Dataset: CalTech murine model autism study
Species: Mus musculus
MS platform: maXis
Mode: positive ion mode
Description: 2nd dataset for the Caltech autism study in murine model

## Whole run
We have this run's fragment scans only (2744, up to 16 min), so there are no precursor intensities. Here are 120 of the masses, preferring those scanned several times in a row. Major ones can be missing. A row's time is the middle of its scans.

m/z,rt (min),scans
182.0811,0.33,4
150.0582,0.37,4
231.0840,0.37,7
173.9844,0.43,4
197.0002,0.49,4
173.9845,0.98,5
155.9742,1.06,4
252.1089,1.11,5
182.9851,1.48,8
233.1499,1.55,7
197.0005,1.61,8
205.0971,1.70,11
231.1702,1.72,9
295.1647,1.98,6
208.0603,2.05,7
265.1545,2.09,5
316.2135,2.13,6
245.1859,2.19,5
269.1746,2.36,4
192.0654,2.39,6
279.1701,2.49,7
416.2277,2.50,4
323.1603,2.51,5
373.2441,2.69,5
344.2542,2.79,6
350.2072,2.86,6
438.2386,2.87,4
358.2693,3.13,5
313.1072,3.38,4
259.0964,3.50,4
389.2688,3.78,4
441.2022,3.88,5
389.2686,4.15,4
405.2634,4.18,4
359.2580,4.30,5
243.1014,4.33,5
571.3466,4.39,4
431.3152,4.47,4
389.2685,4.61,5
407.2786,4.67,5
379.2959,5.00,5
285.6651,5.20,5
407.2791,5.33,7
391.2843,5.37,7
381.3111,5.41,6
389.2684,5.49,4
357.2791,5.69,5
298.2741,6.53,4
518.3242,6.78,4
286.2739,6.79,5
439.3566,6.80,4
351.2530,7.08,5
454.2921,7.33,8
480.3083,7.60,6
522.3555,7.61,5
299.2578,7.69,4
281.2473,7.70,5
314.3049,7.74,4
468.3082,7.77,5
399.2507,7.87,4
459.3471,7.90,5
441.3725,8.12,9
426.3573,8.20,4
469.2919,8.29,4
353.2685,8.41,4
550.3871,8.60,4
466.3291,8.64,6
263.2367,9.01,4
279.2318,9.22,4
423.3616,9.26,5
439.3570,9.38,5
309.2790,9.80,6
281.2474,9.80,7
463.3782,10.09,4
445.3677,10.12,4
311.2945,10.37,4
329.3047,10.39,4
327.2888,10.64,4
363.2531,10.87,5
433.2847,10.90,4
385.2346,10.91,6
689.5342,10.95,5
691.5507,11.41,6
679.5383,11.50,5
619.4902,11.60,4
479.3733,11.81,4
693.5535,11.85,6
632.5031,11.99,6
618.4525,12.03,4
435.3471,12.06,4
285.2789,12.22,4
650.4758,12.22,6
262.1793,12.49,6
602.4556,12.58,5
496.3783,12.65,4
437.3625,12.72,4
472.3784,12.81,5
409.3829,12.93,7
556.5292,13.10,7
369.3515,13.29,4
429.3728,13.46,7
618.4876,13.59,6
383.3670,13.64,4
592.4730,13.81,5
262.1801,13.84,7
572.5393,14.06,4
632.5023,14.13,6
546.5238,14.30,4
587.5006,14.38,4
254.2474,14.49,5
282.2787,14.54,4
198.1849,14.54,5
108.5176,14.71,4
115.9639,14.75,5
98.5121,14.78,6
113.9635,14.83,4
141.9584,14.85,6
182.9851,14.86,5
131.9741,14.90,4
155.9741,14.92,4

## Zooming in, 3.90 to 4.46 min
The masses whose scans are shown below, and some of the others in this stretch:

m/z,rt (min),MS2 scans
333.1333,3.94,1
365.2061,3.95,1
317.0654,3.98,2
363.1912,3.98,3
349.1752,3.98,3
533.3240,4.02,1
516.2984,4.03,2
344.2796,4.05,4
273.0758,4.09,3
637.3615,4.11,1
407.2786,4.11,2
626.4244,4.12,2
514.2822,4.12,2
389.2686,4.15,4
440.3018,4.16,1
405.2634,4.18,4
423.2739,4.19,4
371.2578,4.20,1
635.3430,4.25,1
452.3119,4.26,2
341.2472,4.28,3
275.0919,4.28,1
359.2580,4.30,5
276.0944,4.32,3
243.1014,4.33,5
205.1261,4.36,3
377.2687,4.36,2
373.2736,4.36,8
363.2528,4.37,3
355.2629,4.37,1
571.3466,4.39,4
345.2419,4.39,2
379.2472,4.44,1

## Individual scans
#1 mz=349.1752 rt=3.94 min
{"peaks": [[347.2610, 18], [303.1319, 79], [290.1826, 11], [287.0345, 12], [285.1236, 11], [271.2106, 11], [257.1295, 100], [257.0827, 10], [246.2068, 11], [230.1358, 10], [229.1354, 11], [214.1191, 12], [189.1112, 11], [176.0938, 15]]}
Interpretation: Best ion formula, uncertain: C18H25N2O5+. A better scan would help confirm this.

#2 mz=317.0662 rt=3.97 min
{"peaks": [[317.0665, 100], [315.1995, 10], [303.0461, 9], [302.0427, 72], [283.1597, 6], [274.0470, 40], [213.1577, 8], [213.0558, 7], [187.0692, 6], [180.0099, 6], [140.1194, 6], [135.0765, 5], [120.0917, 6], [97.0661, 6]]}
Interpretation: Best ion formula, uncertain: C16H13O7+. Estimated probability 0.86. Likely class: Flavonoids.
Assigned peaks: 317.0665 C16H13O7+ (precursor); 302.0427 C15H10O7+•; 274.0470 C14H10O6+•

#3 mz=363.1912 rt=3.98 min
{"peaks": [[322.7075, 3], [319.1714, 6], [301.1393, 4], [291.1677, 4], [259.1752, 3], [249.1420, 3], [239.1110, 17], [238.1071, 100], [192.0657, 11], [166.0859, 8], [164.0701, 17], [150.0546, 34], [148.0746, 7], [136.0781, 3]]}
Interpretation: Best ion formula, uncertain: C19H27N2O5+. Estimated probability 0.51.
Assigned peaks: 238.1071 C12H16NO4+; 192.0657 C10H10NO3+; 166.0859 C9H12NO2+; 164.0701 C9H10NO2+; 150.0546 C8H8NO2+; 148.0746 C9H10NO+

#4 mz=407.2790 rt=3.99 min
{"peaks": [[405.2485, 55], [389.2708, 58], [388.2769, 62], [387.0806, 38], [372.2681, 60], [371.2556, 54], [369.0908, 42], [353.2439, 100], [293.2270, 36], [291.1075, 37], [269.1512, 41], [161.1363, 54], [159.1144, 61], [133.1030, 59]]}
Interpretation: Ion formula C24H39O5+; adduct and structure open.

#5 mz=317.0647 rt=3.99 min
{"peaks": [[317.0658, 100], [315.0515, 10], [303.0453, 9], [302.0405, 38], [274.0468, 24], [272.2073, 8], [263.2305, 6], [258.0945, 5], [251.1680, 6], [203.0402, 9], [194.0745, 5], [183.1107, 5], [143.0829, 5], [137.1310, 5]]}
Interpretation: Best ion formula, uncertain: C16H13O7+.

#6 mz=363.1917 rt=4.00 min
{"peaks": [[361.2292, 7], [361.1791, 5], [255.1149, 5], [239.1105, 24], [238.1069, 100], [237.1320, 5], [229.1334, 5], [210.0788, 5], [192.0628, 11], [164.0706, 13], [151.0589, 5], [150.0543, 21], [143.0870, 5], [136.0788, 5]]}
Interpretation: Best ion formula, uncertain: C19H27N2O5+. A better scan would help confirm this. Estimated probability 0.84.
Assigned peaks: 238.1069 C12H16NO4+; 229.1334 C14H17N2O+; 164.0706 C9H10NO2+; 150.0543 C8H8NO2+
Chance of each structure: Tretoquinol, COc1cc(CC2NCCc3cc(O)c(O)cc32)cc(OC)c1OC as [M+NH4]+: 0.08; COc1c(C=O)c(CCN(C)C(=O)NC2CCCCC2)cc2c1OCO2 as [M+H]+: 0.03; not listed: 0.89

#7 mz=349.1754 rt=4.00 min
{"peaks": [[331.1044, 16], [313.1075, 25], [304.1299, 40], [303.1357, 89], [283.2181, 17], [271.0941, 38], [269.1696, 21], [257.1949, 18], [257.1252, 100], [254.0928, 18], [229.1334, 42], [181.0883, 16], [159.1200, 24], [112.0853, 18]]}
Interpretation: Best ion formula, uncertain: C18H25N2O5+. A better scan would help confirm this.

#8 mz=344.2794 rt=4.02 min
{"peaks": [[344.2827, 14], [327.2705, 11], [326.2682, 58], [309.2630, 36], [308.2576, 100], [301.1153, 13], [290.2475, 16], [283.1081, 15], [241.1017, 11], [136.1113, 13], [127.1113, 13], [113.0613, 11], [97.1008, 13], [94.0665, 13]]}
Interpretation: Ion formula C19H38NO4+; adduct and structure open. Estimated probability 0.99.
Assigned peaks: 344.2827 C19H38NO4+ (precursor); 326.2682 C19H36NO3+ (loss of H2O); 308.2576 C19H34NO2+ (loss of 2 H2O); 290.2475 C19H32NO+ (loss of 3 H2O); 136.1113 C9H14N+; 127.1113 C8H15O+; 97.1008 C7H13+

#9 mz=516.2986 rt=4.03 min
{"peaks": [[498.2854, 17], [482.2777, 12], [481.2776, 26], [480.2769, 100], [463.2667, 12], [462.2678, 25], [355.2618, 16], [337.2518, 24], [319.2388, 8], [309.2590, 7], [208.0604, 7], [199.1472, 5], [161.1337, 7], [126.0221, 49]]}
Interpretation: Ion formula C26H46NO7S+; adduct and structure open. Estimated probability 1.00. Likely class: Steroids and steroid derivatives.
Assigned peaks: 480.2769 C26H42NO5S+ (loss of 2 H2O); 462.2678 C26H40NO4S+ (loss of 3 H2O); 355.2618 C24H35O2+; 337.2518 C24H33O+; 208.0604 C10H10NO4+; 199.1472 C15H19+; 126.0221 C2H8NO3S+

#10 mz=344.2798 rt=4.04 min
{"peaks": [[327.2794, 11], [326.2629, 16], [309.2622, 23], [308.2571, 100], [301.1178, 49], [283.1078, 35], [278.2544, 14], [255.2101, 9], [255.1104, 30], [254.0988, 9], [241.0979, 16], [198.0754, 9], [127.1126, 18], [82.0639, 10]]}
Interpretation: Ion formula C19H38NO4+; adduct and structure open. Some main peaks are unassigned, so the spectrum may be mixed.

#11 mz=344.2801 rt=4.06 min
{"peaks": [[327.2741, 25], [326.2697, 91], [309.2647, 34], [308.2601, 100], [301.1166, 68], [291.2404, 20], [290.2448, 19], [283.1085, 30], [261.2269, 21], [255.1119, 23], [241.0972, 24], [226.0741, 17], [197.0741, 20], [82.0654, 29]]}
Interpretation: Best ion formula, uncertain: C19H38NO4+. Some main peaks are unassigned, so the spectrum may be mixed.

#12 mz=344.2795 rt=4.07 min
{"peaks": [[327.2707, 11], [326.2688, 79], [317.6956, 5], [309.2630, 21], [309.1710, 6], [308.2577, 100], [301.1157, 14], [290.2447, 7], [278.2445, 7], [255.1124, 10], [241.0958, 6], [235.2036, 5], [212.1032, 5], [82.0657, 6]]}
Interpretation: Ion formula C19H38NO4+; adduct and structure open. Estimated probability 0.99.
Assigned peaks: 326.2688 C19H36NO3+ (loss of H2O); 308.2577 C19H34NO2+ (loss of 2 H2O); 82.0657 C5H8N+

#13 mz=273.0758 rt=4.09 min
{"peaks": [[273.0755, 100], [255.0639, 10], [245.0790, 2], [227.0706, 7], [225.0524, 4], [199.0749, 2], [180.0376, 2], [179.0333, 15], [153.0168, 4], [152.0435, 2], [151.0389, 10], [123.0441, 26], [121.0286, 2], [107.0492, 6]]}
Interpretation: [M+H]+ of C15H12O5; best candidate, uncertain: BIDD:ER0071, O=C1c2c(O)cc(O)cc2OCC1c1ccc(O)cc1. Estimated probability 0.52. Likely class: Isoflavonoids.
Assigned peaks: 273.0755 C15H13O5+ (precursor); 227.0706 C14H11O3+ (loss of CH2O2); 199.0749 C13H11O2+ (loss of C2H2O3); 179.0333 C9H7O4+ (loss of C6H6O); 151.0389 C8H7O3+; 123.0441 C7H7O2+; 121.0286 C7H5O2+; 107.0492 C7H7O+
Chance of each structure for C15H12O5 [M+H]+: BIDD:ER0071, O=C1c2c(O)cc(O)cc2OCC1c1ccc(O)cc1: 0.52; 6-Hydroxydihydrodaidzein, O=C1c2cc(O)c(O)cc2OCC1c1ccc(O)cc1: 0.18; 8-Hydroxydihydrodaidzein, O=C1c2ccc(O)c(O)c2OCC1c1ccc(O)cc1: 0.05; 7,8-dihydroxy-3-(4-hydroxyphenyl)-3,4-dihydrochromen-2-one, O=C1Oc2c(ccc(O)c2O)CC1c1ccc(O)cc1: 0.04; not listed: 0.21

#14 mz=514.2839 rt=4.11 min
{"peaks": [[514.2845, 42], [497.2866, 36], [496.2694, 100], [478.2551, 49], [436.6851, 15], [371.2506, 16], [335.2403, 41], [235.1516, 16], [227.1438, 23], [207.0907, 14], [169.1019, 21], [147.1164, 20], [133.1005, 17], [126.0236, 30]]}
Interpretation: Best ion formula, uncertain: C26H44NO7S+.

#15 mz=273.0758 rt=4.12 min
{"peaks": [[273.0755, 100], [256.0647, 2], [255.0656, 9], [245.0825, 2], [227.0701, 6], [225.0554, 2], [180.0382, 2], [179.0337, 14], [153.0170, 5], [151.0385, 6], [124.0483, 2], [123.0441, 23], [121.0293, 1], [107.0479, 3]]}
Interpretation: [M+H]+ of C15H12O5; best candidate, uncertain: BIDD:ER0071, O=C1c2c(O)cc(O)cc2OCC1c1ccc(O)cc1. Estimated probability 0.51. Likely class: Isoflavonoids.
Assigned peaks: 273.0755 C15H13O5+ (precursor); 255.0656 C15H11O4+ (loss of H2O); 227.0701 C14H11O3+ (loss of CH2O2); 225.0554 C14H9O3+ (loss of CH4O2); 179.0337 C9H7O4+ (loss of C6H6O); 151.0385 C8H7O3+; 123.0441 C7H7O2+; 121.0293 C7H5O2+
Chance of each structure for C15H12O5 [M+H]+: BIDD:ER0071, O=C1c2c(O)cc(O)cc2OCC1c1ccc(O)cc1: 0.51; 6-Hydroxydihydrodaidzein, O=C1c2cc(O)c(O)cc2OCC1c1ccc(O)cc1: 0.18; 8-Hydroxydihydrodaidzein, O=C1c2ccc(O)c(O)c2OCC1c1ccc(O)cc1: 0.05; 7,8-dihydroxy-3-(4-hydroxyphenyl)-3,4-dihydrochromen-2-one, O=C1Oc2c(ccc(O)c2O)CC1c1ccc(O)cc1: 0.04; not listed: 0.22

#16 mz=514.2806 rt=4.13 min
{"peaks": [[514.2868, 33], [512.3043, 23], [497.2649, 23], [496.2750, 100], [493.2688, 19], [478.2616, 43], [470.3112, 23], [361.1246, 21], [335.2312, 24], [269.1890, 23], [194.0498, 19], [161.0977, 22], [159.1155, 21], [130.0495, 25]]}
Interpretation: Low-mass fragments fit 130.0495 C5H8NO3+. No formula scored well. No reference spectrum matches.

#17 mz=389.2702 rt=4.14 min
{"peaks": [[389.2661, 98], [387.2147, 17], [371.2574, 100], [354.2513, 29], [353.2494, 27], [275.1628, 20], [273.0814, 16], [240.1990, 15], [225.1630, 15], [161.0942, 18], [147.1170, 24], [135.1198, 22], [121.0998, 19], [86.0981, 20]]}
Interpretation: Mass differences fit 2 H2O to 353.2494. Low-mass fragments fit 147.1170 C11H15+. No formula scored well. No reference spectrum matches.

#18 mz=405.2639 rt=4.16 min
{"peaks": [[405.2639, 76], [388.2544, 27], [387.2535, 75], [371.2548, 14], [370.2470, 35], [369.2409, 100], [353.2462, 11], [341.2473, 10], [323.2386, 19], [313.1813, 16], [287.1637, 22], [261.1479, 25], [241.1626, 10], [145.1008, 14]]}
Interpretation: Likely formula C24H36O5 ([M+H]+, ion C24H37O5+). Estimated probability 0.84.
Assigned peaks: 405.2639 C24H37O5+ (precursor); 387.2535 C24H35O4+ (loss of H2O); 369.2409 C24H33O3+ (loss of 2 H2O); 341.2473 C23H33O2+ (loss of CH2O2 + H2O); 287.1637 C18H23O3+; 261.1479 C16H21O3+; 145.1008 C11H13+
Chance of each structure for C24H36O5 [M+H]+: 2beta,3beta-Dihydroxy-6-oxo-5alpha-chol-7-en-24-oic acid, CC(CCC(=O)O)C1CCC2C3=CC(=O)C4CC(O)C(O)CC4(C)C3CCC21C: 0.21; 3alpha,11-Dihydroxy-12-oxo-5beta-chol-9(11)-en-24-oic Acid, CC(CCC(=O)O)C1CCC2C3CCC4CC(O)CCC4(C)C3=C(O)C(=O)C12C: 0.05; 3alpha-Hydroxy-1,7-dioxo-5beta-cholan-24-oic Acid, CC(CCC(=O)O)C1CCC2C3C(=O)CC4CC(O)CC(=O)C4(C)C3CCC12C: 0.05; not listed: 0.69

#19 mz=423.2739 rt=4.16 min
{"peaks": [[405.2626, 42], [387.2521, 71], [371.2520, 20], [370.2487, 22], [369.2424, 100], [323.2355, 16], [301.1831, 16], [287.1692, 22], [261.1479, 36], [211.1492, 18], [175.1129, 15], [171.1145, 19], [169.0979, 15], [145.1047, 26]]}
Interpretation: Ion formula C24H39O6+; adduct and structure open. A better scan would help confirm this.

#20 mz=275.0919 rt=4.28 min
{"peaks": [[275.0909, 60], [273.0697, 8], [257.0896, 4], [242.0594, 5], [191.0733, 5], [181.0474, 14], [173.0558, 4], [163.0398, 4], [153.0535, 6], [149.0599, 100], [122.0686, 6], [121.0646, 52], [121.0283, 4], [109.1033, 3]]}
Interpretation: Likely formula C15H14O5 ([M+H]+, ion C15H15O5+). A better scan would help confirm this. Estimated probability 0.72.
Assigned peaks: 275.0909 C15H15O5+ (precursor); 149.0599 C9H9O2+; 121.0646 C8H9O+; 121.0283 C7H5O2+

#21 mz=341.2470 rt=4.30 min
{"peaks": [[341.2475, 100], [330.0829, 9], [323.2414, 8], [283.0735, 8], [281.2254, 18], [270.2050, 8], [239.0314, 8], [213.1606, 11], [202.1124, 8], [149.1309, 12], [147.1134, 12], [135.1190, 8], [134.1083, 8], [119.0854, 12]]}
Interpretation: Ion formula C23H33O2+; adduct and structure open.

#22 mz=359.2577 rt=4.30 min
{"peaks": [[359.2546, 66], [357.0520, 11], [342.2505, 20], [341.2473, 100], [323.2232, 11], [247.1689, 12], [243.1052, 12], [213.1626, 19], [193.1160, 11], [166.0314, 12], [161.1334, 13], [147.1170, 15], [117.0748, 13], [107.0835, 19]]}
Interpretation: Mass differences fit H2O to 341.2473. Candidate ion formulas, none certain: C23H35O3+ 0.91. Assuming C23H35O3+: fragment formulas: 341.2473 C23H33O2+, 247.1689 C16H23O2+, 213.1626 C16H21+, 147.1170 C11H15+. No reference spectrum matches.

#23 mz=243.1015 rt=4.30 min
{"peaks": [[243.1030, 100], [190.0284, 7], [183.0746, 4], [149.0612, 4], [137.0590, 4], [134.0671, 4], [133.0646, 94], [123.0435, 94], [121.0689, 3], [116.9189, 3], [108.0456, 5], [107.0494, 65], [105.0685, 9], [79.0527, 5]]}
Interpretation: [M+H]+, C15H14O3, Oc1ccc(C2COc3cc(O)ccc3C2)cc1, Equol [level 2] Isomers are not excluded. Belongs to Phenylpropanoids and polyketides > Isoflavonoids.
Assigned peaks: 243.1030 C15H15O3+ (precursor); 137.0590 C8H9O2+; 133.0646 C9H9O+; 123.0435 C7H7O2+; 107.0494 C7H7O+ hydroxybenzyl

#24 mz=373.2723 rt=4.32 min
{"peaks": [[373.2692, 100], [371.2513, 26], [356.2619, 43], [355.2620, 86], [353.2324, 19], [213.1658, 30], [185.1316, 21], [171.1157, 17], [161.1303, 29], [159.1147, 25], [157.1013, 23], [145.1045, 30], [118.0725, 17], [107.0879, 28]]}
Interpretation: Mass differences fit H2O to 355.2620. Low-mass fragments fit 157.1013 C12H13+. No formula scored well. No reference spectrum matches.

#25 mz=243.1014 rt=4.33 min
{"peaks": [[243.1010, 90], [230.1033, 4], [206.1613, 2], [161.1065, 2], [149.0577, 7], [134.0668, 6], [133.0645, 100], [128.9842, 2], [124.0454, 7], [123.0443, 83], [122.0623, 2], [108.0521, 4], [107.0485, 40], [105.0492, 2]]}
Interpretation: Likely formula C15H14O3 ([M+H]+, ion C15H15O3+). A better scan would help confirm this. Estimated probability 0.83.
Assigned peaks: 243.1010 C15H15O3+ (precursor); 133.0645 C9H9O+; 123.0443 C7H7O2+; 107.0485 C7H7O+
Chance of each structure for C15H14O3 [M+H]+: Equol, Oc1ccc(C2COc3cc(O)ccc3C2)cc1: 0.24; 3-(3-hydroxyphenyl)-3,4-dihydro-2H-1-benzopyran-7-ol, Oc1cccc(C2COc3cc(O)ccc3C2)c1: 0.08; 7,4'-Dihydroxyflavan, Oc1ccc(C2CCc3ccc(O)cc3O2)cc1: 0.03; not listed: 0.65

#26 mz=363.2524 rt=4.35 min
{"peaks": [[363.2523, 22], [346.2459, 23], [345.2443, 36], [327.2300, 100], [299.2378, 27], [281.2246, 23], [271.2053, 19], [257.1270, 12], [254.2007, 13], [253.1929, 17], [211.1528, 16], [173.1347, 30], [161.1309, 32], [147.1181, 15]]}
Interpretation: Likely formula C22H34O4 ([M+H]+, ion C22H35O4+).

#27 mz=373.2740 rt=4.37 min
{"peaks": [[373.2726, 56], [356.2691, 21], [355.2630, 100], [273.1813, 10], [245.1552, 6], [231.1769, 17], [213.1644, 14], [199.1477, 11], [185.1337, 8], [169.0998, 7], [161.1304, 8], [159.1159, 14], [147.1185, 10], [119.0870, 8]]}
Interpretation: Ion formula C24H37O3+; adduct and structure open. Estimated probability 0.99. Likely class: Steroids and steroid derivatives.
Assigned peaks: 373.2726 C24H37O3+ (precursor); 355.2630 C24H35O2+ (loss of H2O); 213.1644 C16H21+; 199.1477 C15H19+; 159.1159 C12H15+

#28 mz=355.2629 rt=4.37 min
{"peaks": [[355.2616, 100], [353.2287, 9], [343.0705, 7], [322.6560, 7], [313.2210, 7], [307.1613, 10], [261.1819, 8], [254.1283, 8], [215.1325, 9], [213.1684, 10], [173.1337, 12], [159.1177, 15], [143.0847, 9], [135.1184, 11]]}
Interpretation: Best ion formula, uncertain: C24H35O2+.

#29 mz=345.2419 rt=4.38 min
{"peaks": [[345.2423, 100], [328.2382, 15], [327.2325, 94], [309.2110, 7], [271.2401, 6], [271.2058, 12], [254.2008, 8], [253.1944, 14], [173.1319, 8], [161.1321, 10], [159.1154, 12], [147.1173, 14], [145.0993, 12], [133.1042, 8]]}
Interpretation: Appears at about the same time as scan 26, and the two masses fit one molecule, C22H34O4, as [M+H]+ there and [M+H-H2O]+ here. So this ion is probably C22H33O3+.
Assigned peaks: 345.2423 C22H33O3+ (precursor); 327.2325 C22H31O2+ (loss of H2O); 271.2058 C19H27O+ (loss of C3H6O2); 253.1944 C19H25+ (loss of C3H8O3); 173.1319 C13H17+; 161.1321 C12H17+; 147.1173 C11H15+

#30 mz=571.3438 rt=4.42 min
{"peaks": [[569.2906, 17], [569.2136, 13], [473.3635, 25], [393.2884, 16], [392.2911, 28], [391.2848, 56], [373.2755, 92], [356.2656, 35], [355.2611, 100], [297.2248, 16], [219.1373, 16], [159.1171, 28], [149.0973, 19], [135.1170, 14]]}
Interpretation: Low-mass fragments fit 159.1171 C12H15+, 135.1170 C10H15+. No formula scored well. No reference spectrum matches.

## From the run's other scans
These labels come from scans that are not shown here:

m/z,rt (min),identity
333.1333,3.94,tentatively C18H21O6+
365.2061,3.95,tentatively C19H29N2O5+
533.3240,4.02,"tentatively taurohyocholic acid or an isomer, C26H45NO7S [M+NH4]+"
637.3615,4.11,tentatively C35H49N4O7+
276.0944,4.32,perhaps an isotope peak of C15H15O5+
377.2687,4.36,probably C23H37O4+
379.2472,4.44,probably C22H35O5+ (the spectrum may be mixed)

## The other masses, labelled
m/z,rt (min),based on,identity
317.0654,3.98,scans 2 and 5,tentatively C16H13O7+
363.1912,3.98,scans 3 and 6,tentatively C19H27N2O5+
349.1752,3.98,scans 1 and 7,tentatively C18H25N2O5+
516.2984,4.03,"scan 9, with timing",probably [M+H]+ of the molecule that gives 533.3240 (tentatively taurohyocholic acid or an isomer)
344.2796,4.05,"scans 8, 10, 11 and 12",C19H38NO4+
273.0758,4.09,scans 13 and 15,"tentatively BIDD:ER0071, C15H12O5 [M+H]+"
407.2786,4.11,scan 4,probably C24H39O5+
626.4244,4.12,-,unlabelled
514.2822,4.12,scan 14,tentatively C26H44NO7S+
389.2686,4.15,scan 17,unlabelled
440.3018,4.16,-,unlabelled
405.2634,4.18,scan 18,probably C24H36O5 [M+H]+
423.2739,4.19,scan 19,probably C24H39O6+
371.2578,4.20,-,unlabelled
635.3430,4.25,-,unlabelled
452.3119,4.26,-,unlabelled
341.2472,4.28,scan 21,probably C23H33O2+
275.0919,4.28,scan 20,probably C15H14O5 [M+H]+
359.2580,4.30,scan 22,unlabelled
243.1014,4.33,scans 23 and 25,"putatively Equol, C15H14O3 [M+H]+"
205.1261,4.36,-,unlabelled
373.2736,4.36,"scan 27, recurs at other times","C24H37O3+ (perhaps background, or a peak's tail)"
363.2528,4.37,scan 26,probably C22H34O4 [M+H]+
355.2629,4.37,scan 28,tentatively C24H35O2+
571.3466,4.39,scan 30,unlabelled
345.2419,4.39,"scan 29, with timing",probably [M+H-H2O]+ of the molecule that gives 363.2528 (C22H34O4)

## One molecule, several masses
- At 4.02 min, 2 masses probably come from one molecule, tentatively taurohyocholic acid or an isomer (C26H45NO7S): 533.3240 [M+NH4]+ and 516.2984 [M+H]+.
- At 4.37 min, 2 masses probably come from one molecule, C22H34O4: 363.2528 [M+H]+ and 345.2419 [M+H-H2O]+.